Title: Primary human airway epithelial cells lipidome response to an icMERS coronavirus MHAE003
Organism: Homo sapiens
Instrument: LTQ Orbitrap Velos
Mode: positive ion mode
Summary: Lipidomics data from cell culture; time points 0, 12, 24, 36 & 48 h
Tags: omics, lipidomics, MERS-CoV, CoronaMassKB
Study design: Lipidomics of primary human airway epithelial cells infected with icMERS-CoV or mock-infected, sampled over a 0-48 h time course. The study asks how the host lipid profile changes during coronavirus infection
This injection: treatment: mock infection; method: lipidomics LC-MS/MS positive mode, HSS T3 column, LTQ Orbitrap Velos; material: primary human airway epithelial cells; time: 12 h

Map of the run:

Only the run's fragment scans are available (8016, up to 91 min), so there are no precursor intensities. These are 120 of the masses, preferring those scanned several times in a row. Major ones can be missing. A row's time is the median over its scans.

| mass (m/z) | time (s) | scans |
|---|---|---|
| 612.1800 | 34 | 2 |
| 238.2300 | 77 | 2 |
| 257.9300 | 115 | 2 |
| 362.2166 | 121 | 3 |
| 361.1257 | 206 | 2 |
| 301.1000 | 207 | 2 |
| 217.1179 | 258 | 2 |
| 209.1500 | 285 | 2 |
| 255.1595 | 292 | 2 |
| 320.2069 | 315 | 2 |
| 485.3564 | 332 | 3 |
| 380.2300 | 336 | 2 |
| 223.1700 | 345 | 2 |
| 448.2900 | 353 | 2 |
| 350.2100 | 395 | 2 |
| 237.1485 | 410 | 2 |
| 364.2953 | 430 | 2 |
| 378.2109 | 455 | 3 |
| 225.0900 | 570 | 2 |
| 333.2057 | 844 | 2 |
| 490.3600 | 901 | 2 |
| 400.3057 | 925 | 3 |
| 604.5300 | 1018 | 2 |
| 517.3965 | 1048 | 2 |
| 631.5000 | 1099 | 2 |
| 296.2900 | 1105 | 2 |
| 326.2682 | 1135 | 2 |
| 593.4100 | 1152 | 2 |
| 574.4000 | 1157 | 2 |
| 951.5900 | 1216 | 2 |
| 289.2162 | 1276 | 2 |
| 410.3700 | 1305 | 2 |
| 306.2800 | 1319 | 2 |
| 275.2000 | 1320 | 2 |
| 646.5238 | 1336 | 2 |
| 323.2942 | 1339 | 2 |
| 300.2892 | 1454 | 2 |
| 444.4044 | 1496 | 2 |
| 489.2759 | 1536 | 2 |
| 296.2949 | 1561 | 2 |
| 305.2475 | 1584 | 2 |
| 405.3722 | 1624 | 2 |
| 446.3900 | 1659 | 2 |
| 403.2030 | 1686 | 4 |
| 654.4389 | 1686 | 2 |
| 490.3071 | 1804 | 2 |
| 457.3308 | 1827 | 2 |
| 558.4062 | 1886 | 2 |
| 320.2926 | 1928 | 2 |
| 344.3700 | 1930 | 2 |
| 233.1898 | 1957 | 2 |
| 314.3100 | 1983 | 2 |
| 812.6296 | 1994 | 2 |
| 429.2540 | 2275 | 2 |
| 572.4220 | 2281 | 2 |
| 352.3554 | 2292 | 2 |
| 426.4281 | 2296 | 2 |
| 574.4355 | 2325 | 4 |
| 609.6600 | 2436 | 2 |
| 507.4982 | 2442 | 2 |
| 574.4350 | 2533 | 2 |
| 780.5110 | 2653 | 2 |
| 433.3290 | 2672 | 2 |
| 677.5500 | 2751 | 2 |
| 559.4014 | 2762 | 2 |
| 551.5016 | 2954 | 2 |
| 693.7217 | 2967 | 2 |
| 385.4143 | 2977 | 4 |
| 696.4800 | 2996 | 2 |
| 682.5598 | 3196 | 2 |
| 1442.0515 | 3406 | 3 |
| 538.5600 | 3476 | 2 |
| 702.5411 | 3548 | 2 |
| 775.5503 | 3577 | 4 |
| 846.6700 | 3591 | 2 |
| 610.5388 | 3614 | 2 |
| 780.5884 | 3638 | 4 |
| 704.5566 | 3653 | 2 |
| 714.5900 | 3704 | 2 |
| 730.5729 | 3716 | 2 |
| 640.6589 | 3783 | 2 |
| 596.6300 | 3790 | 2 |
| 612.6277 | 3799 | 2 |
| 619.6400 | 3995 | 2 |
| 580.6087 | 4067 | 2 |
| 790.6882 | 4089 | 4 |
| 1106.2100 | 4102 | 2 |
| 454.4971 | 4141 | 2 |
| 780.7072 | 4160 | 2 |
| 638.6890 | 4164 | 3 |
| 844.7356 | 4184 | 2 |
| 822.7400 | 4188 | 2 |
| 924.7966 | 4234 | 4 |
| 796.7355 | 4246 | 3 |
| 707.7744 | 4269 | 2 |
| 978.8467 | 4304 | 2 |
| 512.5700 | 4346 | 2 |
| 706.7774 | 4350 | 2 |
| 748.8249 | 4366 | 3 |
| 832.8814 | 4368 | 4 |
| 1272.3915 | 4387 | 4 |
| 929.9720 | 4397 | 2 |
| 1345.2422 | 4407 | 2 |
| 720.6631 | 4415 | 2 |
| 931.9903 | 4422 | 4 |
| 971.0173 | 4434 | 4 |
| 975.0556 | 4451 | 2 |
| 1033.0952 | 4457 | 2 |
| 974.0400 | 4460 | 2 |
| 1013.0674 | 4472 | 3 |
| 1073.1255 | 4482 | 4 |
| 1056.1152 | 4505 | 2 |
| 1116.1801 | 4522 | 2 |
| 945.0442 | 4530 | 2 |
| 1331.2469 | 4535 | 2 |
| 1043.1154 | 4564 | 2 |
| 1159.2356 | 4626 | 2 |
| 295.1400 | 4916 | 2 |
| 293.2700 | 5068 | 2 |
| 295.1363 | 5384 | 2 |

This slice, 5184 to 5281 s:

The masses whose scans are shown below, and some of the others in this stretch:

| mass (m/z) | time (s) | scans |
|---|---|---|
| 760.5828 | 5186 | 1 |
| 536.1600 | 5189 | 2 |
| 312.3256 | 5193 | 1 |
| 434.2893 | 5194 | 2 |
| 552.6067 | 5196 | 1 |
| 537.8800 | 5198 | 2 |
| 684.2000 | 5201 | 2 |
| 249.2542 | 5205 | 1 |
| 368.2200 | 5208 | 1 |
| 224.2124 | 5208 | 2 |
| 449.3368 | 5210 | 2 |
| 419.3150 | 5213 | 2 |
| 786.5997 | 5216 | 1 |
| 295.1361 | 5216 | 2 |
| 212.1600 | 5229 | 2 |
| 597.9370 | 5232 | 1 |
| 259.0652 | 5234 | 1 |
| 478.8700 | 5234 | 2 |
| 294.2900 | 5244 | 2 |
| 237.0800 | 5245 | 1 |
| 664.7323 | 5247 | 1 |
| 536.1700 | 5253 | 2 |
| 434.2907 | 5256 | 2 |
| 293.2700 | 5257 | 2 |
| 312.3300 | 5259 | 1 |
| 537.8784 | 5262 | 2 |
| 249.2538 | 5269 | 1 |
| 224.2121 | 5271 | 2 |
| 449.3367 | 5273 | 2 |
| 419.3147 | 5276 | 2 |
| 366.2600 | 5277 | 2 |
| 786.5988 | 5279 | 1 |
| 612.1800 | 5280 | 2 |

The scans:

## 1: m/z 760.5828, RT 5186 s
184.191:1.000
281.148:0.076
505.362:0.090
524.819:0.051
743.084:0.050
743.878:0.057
Composition C42H83NO8P+; not identified further. Much of the strong signal is not assigned to this ion.

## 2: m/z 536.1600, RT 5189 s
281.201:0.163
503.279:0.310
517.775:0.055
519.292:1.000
Reads as siloxane background ion. A better scan would help confirm this. Estimated probability 0.93.

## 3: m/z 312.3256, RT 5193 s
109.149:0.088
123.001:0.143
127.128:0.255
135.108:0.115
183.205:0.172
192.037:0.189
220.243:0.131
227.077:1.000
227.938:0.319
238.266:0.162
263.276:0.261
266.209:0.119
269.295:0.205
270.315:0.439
Mass differences fit C2H2O to 270.315. Tentative composition C20H42NO+. Much of the strong signal is not assigned to this ion.

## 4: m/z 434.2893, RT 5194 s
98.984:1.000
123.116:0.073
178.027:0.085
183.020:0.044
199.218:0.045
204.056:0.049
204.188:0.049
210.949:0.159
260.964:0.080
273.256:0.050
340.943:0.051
Tentative composition C25H40NO5+. A better scan would help confirm this.

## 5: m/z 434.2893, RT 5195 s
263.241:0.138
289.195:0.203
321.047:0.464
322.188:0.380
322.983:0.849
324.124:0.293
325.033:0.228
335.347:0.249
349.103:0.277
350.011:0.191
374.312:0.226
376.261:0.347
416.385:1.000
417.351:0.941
Tentative composition C25H40NO5+. A better scan would help confirm this. Much of the strong signal is not assigned to this ion.

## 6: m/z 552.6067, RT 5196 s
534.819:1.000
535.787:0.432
Tentative composition C37H78NO+. A better scan would help confirm this.

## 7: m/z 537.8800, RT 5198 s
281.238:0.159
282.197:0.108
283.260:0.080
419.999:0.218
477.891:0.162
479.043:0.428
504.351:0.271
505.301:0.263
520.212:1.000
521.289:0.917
Reads as inorganic or metal-containing ion. A better scan would help confirm this. Estimated probability 0.78.

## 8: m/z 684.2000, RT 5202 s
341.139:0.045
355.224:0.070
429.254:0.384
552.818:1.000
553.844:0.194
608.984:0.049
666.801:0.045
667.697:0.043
Reads as siloxane background ion. A better scan would help confirm this. Estimated probability 0.93.

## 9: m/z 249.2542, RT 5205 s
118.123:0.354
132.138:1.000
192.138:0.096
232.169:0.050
By mass alone: 132.138 C7H18NO+, 118.123 C6H16NO+. No confident formula. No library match.

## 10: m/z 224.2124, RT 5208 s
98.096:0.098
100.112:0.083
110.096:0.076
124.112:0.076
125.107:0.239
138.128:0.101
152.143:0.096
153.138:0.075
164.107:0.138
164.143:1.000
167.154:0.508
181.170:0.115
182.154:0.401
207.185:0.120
Mass differences fit NH3 to 207.185. Ion C13H26N3+, likely [M+H]+ of C13H25N3; structure open. Estimated probability 0.87.
Possible structures for C13H25N3 [M+H]+ (probability): 0.11 CC(C)C1N2CC3(C)CN1CC(C)(C2)C3N; 0.89 none of these

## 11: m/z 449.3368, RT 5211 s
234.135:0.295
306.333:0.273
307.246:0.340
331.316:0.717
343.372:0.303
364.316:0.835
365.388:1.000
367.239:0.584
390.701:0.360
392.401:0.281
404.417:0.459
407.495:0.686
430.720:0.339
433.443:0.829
Tentative composition C26H45N2O4+. A better scan would help confirm this. Much of the strong signal is not assigned to this ion.

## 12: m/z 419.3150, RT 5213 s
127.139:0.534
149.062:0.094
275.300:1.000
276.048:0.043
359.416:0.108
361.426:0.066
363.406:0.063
Tentative composition C26H43O4+. A better scan would help confirm this. Much of the strong signal is not assigned to this ion.

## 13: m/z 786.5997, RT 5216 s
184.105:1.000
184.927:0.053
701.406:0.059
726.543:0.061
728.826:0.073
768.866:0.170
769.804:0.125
Tentative composition C44H85NO8P+. A better scan would help confirm this. Much of the strong signal is not assigned to this ion.

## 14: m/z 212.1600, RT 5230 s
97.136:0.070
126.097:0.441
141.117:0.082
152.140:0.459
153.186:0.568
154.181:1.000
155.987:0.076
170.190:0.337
Mass differences fit C2H4O2 to 152.140. No confident formula. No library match.

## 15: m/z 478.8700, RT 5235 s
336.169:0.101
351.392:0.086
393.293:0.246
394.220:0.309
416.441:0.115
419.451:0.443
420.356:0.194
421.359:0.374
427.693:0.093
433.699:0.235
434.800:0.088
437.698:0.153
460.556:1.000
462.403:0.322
Reads as inorganic or metal-containing ion. A better scan would help confirm this. Estimated probability 0.78.

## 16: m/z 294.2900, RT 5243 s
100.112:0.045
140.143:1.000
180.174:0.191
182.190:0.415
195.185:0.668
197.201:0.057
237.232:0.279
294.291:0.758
Ion C18H36N3+, likely [M+H]+ of C18H35N3; structure open. Estimated probability 0.87.

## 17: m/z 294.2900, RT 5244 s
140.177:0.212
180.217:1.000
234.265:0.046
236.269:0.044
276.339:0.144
Composition C18H36N3+; not identified further. A better scan would help confirm this. Much of the strong signal is not assigned to this ion.

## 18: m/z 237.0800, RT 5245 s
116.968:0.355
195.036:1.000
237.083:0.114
Reads as inorganic or metal-containing ion. Estimated probability 0.93.

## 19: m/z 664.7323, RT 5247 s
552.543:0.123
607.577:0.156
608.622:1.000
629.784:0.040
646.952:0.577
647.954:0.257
Reads as inorganic or metal-containing ion. Estimated probability 0.80.

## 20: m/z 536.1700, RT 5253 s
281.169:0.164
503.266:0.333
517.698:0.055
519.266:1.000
Reads as siloxane background ion. A better scan would help confirm this. Estimated probability 0.93.

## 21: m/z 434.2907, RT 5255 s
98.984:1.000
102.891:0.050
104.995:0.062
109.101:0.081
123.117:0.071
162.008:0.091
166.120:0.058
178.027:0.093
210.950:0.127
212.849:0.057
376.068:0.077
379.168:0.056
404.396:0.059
By mass alone: 123.117 C9H15+, 109.101 C8H13+. No confident formula. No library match.

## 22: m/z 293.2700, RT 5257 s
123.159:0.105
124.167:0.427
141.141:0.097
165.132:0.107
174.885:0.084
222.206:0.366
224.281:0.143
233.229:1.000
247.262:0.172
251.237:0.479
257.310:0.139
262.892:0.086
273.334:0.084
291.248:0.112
Composition C17H33N4+; not identified further. A better scan would help confirm this.

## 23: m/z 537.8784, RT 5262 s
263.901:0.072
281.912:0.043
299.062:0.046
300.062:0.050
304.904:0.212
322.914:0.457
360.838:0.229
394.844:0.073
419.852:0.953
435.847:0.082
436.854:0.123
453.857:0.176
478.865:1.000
Reads as inorganic or metal-containing ion. Estimated probability 0.80.

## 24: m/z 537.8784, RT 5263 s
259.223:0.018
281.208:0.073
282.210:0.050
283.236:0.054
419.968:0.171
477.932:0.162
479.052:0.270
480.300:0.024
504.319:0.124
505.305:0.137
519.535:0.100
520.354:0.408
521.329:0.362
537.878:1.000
Reads as inorganic or metal-containing ion. A better scan would help confirm this. Estimated probability 0.78.

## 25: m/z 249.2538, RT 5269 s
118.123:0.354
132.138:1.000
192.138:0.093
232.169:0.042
By mass alone: 132.138 C7H18NO+, 118.123 C6H16NO+. No confident formula. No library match.

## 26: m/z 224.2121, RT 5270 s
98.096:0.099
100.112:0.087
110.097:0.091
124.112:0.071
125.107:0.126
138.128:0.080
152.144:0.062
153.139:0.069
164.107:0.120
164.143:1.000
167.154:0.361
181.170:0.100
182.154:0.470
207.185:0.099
Ion C13H26N3+, likely [M+H]+ of C13H25N3; structure open. Estimated probability 0.87.
Possible structures for C13H25N3 [M+H]+ (probability): 0.11 CC(C)C1N2CC3(C)CN1CC(C)(C2)C3N; 0.89 none of these

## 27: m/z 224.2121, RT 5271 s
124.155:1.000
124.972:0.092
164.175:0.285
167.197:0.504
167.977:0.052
Composition C13H26N3+; not identified further. A better scan would help confirm this. Much of the strong signal is not assigned to this ion.

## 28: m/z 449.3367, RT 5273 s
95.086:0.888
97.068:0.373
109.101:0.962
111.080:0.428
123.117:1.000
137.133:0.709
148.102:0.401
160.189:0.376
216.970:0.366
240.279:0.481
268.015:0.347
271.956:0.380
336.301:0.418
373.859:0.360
Tentative composition C26H45N2O4+.

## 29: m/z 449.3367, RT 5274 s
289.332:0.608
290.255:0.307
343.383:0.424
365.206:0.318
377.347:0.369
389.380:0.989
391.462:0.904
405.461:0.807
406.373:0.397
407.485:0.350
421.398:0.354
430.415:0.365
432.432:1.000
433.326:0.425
Tentative composition C26H45N2O4+. A better scan would help confirm this.

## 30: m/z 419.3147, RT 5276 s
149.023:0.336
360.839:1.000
Ion C26H43O4+, likely [M+H]+ of C26H42O4; structure open. Much of the strong signal is not assigned to this ion.

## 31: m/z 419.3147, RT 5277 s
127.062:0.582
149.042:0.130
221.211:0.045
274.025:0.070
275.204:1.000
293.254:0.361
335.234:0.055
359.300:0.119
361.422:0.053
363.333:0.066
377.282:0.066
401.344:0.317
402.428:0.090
Tentative composition C26H43O4+. A better scan would help confirm this. Much of the strong signal is not assigned to this ion.

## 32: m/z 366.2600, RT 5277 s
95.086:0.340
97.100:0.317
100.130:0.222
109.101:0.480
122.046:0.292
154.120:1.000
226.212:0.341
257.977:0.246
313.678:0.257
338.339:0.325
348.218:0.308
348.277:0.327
By mass alone: 109.101 C8H13+, 97.100 C7H13+, 95.086 C7H11+. No confident formula. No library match.

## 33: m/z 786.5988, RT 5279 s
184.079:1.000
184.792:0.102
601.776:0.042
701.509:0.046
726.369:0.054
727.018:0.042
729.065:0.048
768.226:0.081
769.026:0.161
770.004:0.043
Tentative composition C44H85NO8P+. Much of the strong signal is not assigned to this ion.

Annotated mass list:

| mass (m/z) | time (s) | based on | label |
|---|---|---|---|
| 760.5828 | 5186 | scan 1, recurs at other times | probably C42H83NO8P+ (the spectrum may be mixed) (perhaps background, or a peak's tail) |
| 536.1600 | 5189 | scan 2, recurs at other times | probably a siloxane background ion (perhaps background, or a peak's tail) |
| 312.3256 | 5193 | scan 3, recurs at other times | tentatively C20H42NO+ (the spectrum may be mixed) (perhaps background, or a peak's tail) |
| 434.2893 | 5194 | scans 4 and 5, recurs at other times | tentatively C25H40NO5+ (perhaps background, or a peak's tail) |
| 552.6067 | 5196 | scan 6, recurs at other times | tentatively C37H78NO+ (perhaps background, or a peak's tail) |
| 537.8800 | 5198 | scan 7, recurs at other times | probably an inorganic or metal-containing ion (perhaps background, or a peak's tail) |
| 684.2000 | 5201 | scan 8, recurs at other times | probably a siloxane background ion (perhaps background, or a peak's tail) |
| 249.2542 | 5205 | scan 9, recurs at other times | not assigned (perhaps background, or a peak's tail) |
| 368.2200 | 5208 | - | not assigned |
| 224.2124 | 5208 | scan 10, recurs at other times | probably C13H25N3 [M+H]+ (perhaps background, or a peak's tail) |
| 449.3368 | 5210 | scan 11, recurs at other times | tentatively C26H45N2O4+ (the spectrum may be mixed) (perhaps background, or a peak's tail) |
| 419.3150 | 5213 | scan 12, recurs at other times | tentatively C26H43O4+ (the spectrum may be mixed) (perhaps background, or a peak's tail) |
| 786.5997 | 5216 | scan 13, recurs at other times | tentatively C44H85NO8P+ (the spectrum may be mixed) (perhaps background, or a peak's tail) |
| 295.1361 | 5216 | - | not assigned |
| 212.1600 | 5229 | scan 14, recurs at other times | not assigned (perhaps background, or a peak's tail) |
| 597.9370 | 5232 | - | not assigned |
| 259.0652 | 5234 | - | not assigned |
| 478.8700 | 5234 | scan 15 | probably an inorganic or metal-containing ion |
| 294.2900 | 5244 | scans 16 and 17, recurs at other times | probably C18H35N3 [M+H]+ (perhaps background, or a peak's tail) |
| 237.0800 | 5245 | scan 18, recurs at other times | probably an inorganic or metal-containing ion (perhaps background, or a peak's tail) |
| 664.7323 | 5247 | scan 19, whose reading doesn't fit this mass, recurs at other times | not assigned (perhaps background, or a peak's tail) |
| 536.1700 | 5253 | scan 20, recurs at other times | probably a siloxane background ion (perhaps background, or a peak's tail) |
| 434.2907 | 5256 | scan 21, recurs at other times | not assigned (perhaps background, or a peak's tail) |
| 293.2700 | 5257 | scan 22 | probably C17H33N4+ |
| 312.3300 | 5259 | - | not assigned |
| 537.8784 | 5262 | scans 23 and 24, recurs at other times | probably an inorganic or metal-containing ion (perhaps background, or a peak's tail) |
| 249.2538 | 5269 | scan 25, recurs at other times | not assigned (perhaps background, or a peak's tail) |
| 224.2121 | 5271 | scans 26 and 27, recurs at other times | probably C13H25N3 [M+H]+ (perhaps background, or a peak's tail) |
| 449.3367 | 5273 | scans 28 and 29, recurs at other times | tentatively C26H45N2O4+ (perhaps background, or a peak's tail) |
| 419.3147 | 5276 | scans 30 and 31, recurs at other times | probably C26H42O4 [M+H]+ (the spectrum may be mixed) (perhaps background, or a peak's tail) |
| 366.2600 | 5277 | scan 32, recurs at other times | not assigned (perhaps background, or a peak's tail) |
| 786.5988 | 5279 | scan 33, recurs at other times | tentatively C44H85NO8P+ (the spectrum may be mixed) (perhaps background, or a peak's tail) |
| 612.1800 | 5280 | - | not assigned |